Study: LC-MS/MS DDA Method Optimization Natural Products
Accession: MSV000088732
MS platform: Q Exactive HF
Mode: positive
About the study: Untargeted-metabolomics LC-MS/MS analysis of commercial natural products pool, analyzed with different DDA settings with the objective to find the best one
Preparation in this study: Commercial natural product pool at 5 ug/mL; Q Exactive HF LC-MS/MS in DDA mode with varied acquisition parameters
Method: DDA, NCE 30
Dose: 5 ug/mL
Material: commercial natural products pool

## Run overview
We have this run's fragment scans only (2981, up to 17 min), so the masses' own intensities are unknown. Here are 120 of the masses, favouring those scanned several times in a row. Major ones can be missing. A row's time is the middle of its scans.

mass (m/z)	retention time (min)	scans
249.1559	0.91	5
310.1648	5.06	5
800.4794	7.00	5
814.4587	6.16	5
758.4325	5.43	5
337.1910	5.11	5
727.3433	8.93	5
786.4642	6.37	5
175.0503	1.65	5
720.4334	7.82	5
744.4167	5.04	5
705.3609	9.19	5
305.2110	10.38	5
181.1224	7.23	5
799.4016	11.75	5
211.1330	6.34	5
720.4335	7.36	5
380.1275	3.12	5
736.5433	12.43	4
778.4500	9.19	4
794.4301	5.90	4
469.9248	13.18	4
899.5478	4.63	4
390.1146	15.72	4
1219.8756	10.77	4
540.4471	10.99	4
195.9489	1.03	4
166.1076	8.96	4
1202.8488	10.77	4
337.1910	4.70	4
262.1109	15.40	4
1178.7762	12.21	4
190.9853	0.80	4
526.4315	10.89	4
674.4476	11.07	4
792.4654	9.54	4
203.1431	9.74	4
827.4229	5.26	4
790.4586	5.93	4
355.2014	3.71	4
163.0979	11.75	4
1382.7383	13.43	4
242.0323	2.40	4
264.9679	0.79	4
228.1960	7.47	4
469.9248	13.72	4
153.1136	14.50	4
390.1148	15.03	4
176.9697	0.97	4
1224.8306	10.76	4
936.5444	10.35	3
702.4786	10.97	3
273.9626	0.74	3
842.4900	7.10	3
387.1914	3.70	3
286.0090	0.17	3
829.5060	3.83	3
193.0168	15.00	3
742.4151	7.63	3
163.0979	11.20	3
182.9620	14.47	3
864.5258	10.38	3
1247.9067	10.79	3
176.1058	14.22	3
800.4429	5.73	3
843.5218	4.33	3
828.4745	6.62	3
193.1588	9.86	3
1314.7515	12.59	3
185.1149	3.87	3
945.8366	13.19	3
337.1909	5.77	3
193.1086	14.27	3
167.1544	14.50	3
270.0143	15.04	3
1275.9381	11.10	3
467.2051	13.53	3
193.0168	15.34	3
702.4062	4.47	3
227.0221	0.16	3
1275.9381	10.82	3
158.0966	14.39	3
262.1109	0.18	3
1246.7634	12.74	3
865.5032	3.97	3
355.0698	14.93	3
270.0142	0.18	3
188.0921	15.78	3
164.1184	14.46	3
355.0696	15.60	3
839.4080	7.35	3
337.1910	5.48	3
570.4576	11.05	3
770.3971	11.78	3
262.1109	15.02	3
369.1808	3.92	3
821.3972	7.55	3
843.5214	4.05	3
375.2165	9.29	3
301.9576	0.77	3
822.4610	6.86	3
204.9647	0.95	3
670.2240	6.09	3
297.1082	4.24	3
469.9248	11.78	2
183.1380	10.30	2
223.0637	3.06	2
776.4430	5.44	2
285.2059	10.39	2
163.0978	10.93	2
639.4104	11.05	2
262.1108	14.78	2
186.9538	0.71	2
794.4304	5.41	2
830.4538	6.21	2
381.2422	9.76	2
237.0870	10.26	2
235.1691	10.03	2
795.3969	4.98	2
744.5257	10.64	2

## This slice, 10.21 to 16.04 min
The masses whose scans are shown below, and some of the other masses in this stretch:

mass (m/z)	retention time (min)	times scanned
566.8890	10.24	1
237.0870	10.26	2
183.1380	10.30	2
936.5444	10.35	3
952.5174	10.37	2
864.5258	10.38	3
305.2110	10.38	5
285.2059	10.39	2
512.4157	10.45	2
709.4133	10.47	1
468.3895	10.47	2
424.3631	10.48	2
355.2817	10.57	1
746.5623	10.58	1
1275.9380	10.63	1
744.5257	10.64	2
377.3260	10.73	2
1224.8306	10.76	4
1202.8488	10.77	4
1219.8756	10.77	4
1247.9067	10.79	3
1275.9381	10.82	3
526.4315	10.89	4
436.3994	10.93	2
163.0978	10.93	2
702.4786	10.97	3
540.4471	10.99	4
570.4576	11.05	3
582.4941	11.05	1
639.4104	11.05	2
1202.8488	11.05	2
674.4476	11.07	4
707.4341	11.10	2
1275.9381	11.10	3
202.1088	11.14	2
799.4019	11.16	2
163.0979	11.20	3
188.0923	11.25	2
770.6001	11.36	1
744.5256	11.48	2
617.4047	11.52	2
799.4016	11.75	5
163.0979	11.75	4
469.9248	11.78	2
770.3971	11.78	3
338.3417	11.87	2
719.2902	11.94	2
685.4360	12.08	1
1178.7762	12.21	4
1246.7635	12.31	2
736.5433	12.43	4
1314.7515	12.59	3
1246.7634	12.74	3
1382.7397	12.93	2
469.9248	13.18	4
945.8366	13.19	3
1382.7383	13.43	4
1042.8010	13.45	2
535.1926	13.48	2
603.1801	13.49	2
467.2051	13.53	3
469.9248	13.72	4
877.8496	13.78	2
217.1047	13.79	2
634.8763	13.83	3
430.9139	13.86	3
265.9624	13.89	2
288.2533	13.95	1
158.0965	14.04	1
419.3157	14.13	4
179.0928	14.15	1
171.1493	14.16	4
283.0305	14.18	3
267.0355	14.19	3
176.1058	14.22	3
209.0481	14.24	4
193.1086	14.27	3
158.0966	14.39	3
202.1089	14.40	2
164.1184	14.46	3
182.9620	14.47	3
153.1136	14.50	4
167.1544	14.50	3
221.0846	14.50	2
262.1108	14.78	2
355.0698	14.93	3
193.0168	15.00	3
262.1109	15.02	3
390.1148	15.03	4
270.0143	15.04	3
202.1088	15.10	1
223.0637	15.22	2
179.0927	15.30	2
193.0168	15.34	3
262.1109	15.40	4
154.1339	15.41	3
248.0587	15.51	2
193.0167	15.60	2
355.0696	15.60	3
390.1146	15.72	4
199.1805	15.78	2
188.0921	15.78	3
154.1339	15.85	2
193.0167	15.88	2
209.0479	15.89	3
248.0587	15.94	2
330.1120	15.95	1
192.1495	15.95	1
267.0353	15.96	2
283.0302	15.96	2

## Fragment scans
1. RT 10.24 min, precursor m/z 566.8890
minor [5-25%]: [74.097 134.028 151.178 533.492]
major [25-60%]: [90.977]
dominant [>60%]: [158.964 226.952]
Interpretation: Reads as salt cluster ion.

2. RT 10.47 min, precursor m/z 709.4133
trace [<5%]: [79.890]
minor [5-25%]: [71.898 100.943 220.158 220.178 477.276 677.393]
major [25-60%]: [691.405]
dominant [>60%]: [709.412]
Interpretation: Tentative composition C36H62NaO12+. This scan alone may not settle the call.

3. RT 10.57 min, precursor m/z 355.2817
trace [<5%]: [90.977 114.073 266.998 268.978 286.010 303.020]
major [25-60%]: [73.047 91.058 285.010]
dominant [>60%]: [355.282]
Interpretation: Reads as siloxane background ion. This scan alone may not settle the call.

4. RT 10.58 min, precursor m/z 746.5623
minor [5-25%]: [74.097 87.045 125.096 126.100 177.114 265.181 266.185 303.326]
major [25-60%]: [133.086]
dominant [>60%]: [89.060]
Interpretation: Tentative composition C37H80NO13+.
Annotated peaks: 265.181 C16H25O3+; 133.086 C6H13O3+; 125.096 C8H13O+; 89.060 C4H9O2+; 87.045 C4H7O2+

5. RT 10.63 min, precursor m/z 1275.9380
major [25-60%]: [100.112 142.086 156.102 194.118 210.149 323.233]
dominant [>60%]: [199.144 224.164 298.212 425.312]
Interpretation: Tentatively CC=CCC(C)C(O)C1C(=O)NC(CC)C(=O)N(C)C(CC(C)C)C(=O)N(C)C(CC(C)C)C(=O)NC(C(C)C)C(=O)N(C)C(CC(C)C)C(=O)NC(C)C(=O)NC(C)C(=O)N(C)C(CC(C)C)C(=O)N(C)C(CC(C)C)C(=O)N(C)C(C(C)C)C(=O)N1C or a related isomer (C66H119N11O12, [M+NH4]+). Likely class: Peptidomimetics.
Annotated peaks: 323.233 C18H31N2O3+; 298.212 C15H28N3O3+; 224.164 C13H22NO2+; 210.149 C12H20NO2+; 199.144 C10H19N2O2+; 194.118 C11H16NO2+; 156.102 C8H14NO2+; 142.086 C7H12NO2+; 100.112 C6H14N+
Ranked candidates for C66H119N11O12 [M+NH4]+: CC=CCC(C)C(O)C1C(=O)NC(CC)C(=O)N(C)C(CC(C)C)C(=O)N(C)C(CC(C)C)C(=O)NC(C(C)C)C(=O)N(C)C(CC(C)C)C(=O)NC(C)C(=O)NC(C)C(=O)N(C)C(CC(C)C)C(=O)N(C)C(CC(C)C)C(=O)N(C)C(C(C)C)C(=O)N1C 0.05; CC=CCC(C)C(O)C1C(=O)NC(CC)C(=O)N(C)CC(=O)N(C)C(CC(C)C)C(=O)NC(C(C)C)C(=O)N(C)C(CC(C)C)C(=O)N(C)C(C)C(=O)N(C)C(C)C(=O)N(C)C(CCCC(C)C)C(=O)N(C)C(CC(C)C)C(=O)N(C)C(C(C)C)C(=O)N1C 0.05; other 0.90

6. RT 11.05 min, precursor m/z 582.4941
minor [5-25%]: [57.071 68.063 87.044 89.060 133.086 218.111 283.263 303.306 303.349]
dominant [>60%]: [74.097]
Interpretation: Tentative composition C31H68NO8+.
Annotated peaks: 283.263 C18H35O2+; 87.044 C4H7O2+; 57.071 C4H9+

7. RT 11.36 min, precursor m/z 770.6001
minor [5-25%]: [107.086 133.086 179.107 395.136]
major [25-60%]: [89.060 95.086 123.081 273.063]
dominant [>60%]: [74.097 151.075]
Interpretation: Small ions: 151.075 C9H11O2+, 133.086 C6H13O3+, 123.081 C8H11O+, 107.086 C8H11+, 89.060 C4H9O2+. Commonly read as 133.086 (polyethylene glycol unit), 89.060 (polyethylene glycol unit), though other structures fit.

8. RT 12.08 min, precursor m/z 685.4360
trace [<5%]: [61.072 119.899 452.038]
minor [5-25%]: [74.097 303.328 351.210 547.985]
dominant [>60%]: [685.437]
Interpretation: Ion formula C42H63NaO4P+; adduct and structure open. This ion alone may not settle the call.

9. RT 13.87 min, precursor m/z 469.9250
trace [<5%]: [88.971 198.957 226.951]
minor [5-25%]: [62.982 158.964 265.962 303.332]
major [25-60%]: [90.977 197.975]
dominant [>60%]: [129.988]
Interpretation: Reads as inorganic or metal-containing ion.

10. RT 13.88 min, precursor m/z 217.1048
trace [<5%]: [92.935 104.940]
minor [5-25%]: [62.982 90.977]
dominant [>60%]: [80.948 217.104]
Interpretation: Reads as inorganic or metal-containing ion. This scan alone may not settle the call.

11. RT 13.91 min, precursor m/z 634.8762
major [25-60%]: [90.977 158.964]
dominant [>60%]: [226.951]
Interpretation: Reads as salt cluster ion.

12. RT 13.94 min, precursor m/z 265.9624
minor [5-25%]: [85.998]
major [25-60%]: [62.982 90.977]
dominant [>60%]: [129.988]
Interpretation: Reads as inorganic or metal-containing ion.

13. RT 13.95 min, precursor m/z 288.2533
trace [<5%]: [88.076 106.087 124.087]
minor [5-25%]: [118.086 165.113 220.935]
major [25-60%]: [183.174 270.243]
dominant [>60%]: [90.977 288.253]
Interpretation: Ion formula C16H34NO3+; adduct and structure open.

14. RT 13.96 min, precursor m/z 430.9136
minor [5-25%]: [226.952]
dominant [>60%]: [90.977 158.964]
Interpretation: Reads as salt cluster ion.

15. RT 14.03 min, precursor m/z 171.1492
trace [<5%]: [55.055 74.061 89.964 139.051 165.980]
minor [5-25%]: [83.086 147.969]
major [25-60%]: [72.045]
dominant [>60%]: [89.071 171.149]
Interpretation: Ion C9H19N2O+, likely [M+H]+ of C9H18N2O; structure open.
Annotated peaks: 171.149 C9H19N2O+ precursor; 89.071 C3H9N2O+; 83.086 C6H11+; 72.045 C3H6NO+
Ranked candidates for C9H18N2O [M+H]+: 3-Cyclohexyl-1,1-dimethylurea, CN(C)C(=O)NC1CCCCC1 0.15; other 0.85

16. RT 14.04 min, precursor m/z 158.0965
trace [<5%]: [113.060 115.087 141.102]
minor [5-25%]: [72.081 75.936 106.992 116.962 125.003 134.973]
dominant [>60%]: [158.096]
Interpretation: Tentative composition C11H12N+. This scan alone may not settle the call.

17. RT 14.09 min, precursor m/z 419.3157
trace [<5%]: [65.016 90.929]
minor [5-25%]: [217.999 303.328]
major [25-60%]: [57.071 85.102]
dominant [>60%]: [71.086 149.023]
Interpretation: Ion C26H43O4+, likely [M+H]+ of C26H42O4; structure open.
Annotated peaks: 149.023 C8H5O3+; 85.102 C6H13+; 71.086 C5H11+; 57.071 C4H9+

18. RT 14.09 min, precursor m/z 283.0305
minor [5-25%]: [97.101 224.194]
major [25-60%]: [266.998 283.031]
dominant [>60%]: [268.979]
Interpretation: Reads as inorganic or metal-containing ion. This scan alone may not settle the call.

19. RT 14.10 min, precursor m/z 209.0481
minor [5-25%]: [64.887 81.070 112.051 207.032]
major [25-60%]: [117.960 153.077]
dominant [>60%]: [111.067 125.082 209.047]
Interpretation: Reads as siloxane background ion. This scan alone may not settle the call.

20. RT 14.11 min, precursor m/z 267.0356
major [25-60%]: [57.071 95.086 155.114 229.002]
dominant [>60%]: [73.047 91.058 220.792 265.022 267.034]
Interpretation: Reads as metal adduct ion. This scan alone may not settle the call.

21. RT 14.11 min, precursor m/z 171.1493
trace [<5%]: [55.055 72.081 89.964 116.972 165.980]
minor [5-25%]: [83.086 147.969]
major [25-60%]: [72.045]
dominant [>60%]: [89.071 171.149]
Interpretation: Ion C9H19N2O+, likely [M+H]+ of C9H18N2O; structure open.
Annotated peaks: 171.149 C9H19N2O+ precursor; 89.071 C3H9N2O+; 83.086 C6H11+; 72.045 C3H6NO+
Ranked candidates for C9H18N2O [M+H]+: 3-Cyclohexyl-1,1-dimethylurea, CN(C)C(=O)NC1CCCCC1 0.15; other 0.85

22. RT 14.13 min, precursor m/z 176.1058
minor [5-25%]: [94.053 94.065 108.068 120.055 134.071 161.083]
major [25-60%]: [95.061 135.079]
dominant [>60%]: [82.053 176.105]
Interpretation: Small ions: 161.083 C8H9N4+, 134.071 C7H8N3+, 120.055 C6H6N3+, 94.065 C6H8N+.

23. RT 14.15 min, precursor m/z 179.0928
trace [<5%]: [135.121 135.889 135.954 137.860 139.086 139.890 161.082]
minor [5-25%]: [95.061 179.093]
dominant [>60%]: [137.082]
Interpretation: Ion C8H11N4O+, likely [M+H]+ of C8H10N4O; structure open.
Annotated peaks: 179.093 C8H11N4O+ precursor; 139.086 C7H11N2O+; 137.082 C6H9N4+; 95.061 C5H7N2+

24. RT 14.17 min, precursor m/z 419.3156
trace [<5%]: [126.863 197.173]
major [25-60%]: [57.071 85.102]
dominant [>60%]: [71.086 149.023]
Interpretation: Ion C26H43O4+, likely [M+H]+ of C26H42O4; structure open.
Annotated peaks: 149.023 C8H5O3+; 85.102 C6H13+; 71.086 C5H11+; 57.071 C4H9+

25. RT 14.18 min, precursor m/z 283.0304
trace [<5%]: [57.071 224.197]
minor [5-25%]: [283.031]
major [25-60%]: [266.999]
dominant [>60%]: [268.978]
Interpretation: Reads as inorganic or metal-containing ion. This scan alone may not settle the call.

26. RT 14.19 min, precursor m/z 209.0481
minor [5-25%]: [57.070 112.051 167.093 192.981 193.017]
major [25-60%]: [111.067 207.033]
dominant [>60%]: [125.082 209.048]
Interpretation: Reads as siloxane background ion. This scan alone may not settle the call.

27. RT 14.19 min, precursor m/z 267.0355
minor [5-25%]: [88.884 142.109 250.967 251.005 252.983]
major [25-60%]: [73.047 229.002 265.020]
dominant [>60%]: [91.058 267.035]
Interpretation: Reads as metal adduct ion. This scan alone may not settle the call.

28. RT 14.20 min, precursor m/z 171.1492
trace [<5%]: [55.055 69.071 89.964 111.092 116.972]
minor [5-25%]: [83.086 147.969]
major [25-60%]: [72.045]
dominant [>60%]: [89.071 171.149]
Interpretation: Ion C9H19N2O+, likely [M+H]+ of C9H18N2O; structure open.
Annotated peaks: 171.149 C9H19N2O+ precursor; 89.071 C3H9N2O+; 83.086 C6H11+; 72.045 C3H6NO+; 55.055 C4H7+
Ranked candidates for C9H18N2O [M+H]+: 3-Cyclohexyl-1,1-dimethylurea, CN(C)C(=O)NC1CCCCC1 0.15; other 0.85

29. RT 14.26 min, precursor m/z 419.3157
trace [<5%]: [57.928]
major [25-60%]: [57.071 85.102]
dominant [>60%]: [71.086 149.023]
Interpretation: Ion C26H43O4+, likely [M+H]+ of C26H42O4; structure open.
Annotated peaks: 149.023 C8H5O3+; 85.102 C6H13+; 71.086 C5H11+; 57.071 C4H9+

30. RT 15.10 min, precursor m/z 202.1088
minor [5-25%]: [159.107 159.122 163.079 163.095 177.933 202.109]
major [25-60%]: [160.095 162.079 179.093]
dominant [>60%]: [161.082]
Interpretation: Ion formula C10H12N5+; adduct and structure open. This scan alone may not settle the call.

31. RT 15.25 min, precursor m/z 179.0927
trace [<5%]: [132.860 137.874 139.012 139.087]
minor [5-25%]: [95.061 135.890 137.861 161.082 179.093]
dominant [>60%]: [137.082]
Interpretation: Ion formula C8H11N4O+; adduct and structure open. This scan alone may not settle the call.
Annotated peaks: 179.093 C8H11N4O+ precursor; 161.082 C8H9N4+; 137.082 C6H9N4+; 95.061 C5H7N2+

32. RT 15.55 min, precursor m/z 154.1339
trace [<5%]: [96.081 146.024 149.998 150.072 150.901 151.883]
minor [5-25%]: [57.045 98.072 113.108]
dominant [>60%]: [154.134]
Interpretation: Ion formula C8H16N3+; adduct and structure open. This scan alone may not settle the call.
Annotated peaks: 154.134 C8H16N3+ precursor; 113.108 C6H13N2+; 98.072 C4H8N3+; 96.081 C6H10N+; 57.045 C2H5N2+

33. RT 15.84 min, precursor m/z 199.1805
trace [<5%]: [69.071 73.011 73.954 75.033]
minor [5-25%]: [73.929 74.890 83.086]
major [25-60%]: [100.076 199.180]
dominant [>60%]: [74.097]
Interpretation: Ion C11H23N2O+, likely [M+H]+ of C11H22N2O; structure open. This scan alone may not settle the call.
Annotated peaks: 199.180 C11H23N2O+ precursor; 100.076 C5H10NO+; 83.086 C6H11+; 74.097 C4H12N+
Ranked candidates for C11H22N2O [M+H]+: 3-cyclohexyl-1,1-diethylurea, CCN(CC)C(=O)NC1CCCCC1 0.37; 3-(cyclopentylmethyl)-1,1-diethylurea, CCN(CC)C(=O)NCC1CCCC1 0.04; other 0.59

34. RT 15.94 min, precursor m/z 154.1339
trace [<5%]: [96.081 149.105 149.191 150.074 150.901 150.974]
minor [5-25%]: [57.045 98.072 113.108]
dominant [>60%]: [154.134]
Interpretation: Ion formula C8H16N3+; adduct and structure open. This scan alone may not settle the call.
Annotated peaks: 154.134 C8H16N3+ precursor; 113.108 C6H13N2+; 98.072 C4H8N3+; 96.081 C6H10N+; 57.045 C2H5N2+

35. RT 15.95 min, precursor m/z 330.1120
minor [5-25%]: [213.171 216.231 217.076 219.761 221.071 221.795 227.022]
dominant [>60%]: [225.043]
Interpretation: Reads as siloxane background ion.

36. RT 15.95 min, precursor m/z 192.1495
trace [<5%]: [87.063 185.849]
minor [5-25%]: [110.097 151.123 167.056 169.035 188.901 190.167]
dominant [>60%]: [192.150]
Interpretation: Tentative composition C11H18N3+.

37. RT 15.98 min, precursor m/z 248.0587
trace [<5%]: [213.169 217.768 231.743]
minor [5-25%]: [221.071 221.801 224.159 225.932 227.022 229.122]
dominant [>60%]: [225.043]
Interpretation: Reads as siloxane background ion. This scan alone may not settle the call.

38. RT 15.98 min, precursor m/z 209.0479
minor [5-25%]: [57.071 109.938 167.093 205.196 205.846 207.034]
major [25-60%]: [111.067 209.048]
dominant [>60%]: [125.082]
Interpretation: Reads as metal adduct ion. This scan alone may not settle the call.

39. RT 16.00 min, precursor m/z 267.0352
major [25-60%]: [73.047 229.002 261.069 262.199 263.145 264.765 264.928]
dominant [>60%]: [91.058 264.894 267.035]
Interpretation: Reads as metal adduct ion. This scan alone may not settle the call.

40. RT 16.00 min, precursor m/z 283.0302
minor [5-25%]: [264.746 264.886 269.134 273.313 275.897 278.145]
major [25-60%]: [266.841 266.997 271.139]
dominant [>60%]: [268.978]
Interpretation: Reads as inorganic or metal-containing ion. This scan alone may not settle the call.

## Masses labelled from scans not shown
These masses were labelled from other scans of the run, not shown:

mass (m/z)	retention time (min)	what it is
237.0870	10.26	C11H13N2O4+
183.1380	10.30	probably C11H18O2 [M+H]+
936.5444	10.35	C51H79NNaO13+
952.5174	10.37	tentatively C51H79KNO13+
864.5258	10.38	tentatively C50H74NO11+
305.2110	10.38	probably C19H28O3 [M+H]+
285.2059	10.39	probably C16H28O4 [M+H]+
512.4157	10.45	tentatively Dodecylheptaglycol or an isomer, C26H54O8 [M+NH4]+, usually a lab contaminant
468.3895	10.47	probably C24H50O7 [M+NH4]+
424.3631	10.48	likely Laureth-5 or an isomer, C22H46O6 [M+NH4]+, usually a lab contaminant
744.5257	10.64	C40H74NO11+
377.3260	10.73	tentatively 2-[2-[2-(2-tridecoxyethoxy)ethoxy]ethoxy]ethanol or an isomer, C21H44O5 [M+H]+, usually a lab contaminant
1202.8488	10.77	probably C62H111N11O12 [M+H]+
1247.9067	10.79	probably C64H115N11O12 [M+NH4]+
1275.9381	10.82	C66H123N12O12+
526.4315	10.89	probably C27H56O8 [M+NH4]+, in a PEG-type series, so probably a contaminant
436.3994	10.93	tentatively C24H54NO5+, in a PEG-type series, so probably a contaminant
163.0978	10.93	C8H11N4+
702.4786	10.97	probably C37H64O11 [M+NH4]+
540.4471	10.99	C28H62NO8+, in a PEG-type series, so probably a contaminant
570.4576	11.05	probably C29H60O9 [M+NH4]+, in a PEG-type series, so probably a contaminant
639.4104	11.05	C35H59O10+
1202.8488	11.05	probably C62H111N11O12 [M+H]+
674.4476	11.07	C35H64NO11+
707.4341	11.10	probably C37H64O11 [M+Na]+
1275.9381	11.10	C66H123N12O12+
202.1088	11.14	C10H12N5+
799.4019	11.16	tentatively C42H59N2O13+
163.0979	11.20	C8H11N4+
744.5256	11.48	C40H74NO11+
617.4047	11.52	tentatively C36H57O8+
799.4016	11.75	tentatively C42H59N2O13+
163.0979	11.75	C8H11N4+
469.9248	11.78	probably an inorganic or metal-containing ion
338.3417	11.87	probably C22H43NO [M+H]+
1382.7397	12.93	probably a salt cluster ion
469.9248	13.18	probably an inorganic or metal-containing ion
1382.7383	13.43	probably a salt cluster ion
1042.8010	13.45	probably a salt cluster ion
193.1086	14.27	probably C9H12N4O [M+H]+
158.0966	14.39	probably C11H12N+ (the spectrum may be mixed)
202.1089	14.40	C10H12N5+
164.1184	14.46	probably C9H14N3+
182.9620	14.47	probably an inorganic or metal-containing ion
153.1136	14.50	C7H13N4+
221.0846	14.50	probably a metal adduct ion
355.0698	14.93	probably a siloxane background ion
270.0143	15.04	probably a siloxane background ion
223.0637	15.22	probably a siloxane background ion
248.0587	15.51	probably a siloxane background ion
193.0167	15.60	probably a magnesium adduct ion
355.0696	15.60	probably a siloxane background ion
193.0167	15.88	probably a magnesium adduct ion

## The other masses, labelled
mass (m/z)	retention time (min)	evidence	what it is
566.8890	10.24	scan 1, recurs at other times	probably a salt cluster ion (perhaps background, or a peak's tail)
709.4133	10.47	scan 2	tentatively C36H62NaO12+
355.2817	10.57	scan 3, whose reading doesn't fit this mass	unknown
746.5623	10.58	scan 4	tentatively C37H80NO13+
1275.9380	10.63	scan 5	tentatively CC=CCC(C)C(O)C1C(=O)NC(CC)C(=O)N(C)C(CC(C)C)C(=O)N(C)C(CC(C)C)C(=O)NC(C(C)C)C(=O)N(C)C(CC(C)C)C(=O)NC(C)C(=O)NC(C)C(=O)N(C)C(CC(C)C)C(=O)N(C)C(CC(C)C)C(=O)N(C)C(C(C)C)C(=O)N1C or an isomer, C66H119N11O12 [M+NH4]+
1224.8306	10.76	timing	probably [M+Na]+ of the molecule that gives 1202.8488 (C62H111N11O12)
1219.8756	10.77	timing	probably [M+NH4]+ of the molecule that gives 1202.8488 (C62H111N11O12)
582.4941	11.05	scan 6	tentatively C31H68NO8+
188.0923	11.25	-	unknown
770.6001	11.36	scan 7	unknown
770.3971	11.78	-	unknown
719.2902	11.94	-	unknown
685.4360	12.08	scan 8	probably C42H63NaO4P+
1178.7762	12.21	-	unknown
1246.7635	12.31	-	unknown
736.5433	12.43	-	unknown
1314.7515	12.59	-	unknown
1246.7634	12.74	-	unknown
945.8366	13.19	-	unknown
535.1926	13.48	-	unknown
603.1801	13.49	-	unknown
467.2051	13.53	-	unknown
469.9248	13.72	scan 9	probably an inorganic or metal-containing ion
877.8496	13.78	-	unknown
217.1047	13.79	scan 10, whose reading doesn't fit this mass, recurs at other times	unknown (perhaps background, or a peak's tail)
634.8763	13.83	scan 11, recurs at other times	probably a salt cluster ion (perhaps background, or a peak's tail)
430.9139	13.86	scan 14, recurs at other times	probably a salt cluster ion (perhaps background, or a peak's tail)
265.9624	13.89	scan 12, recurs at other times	probably an inorganic or metal-containing ion (perhaps background, or a peak's tail)
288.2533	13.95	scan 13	probably C16H34NO3+
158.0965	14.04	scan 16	tentatively C11H12N+
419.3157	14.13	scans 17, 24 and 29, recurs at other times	probably C26H42O4 [M+H]+ (perhaps background, or a peak's tail)
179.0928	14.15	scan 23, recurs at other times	probably C8H10N4O [M+H]+ (perhaps background, or a peak's tail)
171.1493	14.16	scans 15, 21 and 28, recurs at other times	probably C9H18N2O [M+H]+ (perhaps background, or a peak's tail)
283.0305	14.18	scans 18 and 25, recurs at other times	probably an inorganic or metal-containing ion (perhaps background, or a peak's tail)
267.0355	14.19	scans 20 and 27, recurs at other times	probably a metal adduct ion (perhaps background, or a peak's tail)
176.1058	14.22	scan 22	unknown
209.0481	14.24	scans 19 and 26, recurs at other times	probably a siloxane background ion (perhaps background, or a peak's tail)
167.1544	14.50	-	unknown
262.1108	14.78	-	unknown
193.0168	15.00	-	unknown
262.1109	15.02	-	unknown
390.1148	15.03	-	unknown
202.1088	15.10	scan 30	probably C10H12N5+
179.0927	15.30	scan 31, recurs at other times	probably C8H11N4O+ (perhaps background, or a peak's tail)
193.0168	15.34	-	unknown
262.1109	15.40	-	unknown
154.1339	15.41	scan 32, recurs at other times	probably C8H16N3+ (perhaps background, or a peak's tail)
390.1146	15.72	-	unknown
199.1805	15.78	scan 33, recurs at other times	probably C11H22N2O [M+H]+ (perhaps background, or a peak's tail)
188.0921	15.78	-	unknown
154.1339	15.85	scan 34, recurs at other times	probably C8H16N3+ (perhaps background, or a peak's tail)
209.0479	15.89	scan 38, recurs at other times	probably a metal adduct ion (perhaps background, or a peak's tail)
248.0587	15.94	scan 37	probably a siloxane background ion
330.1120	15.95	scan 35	probably a siloxane background ion
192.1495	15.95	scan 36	tentatively C11H18N3+
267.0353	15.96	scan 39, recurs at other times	probably a metal adduct ion (perhaps background, or a peak's tail)
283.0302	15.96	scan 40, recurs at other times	probably an inorganic or metal-containing ion (perhaps background, or a peak's tail)

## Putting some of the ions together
- At 10.77 min, 3 masses probably come from one molecule, C62H111N11O12: 1202.8488 [M+H]+, 1224.8306 [M+Na]+ and 1219.8756 [M+NH4]+.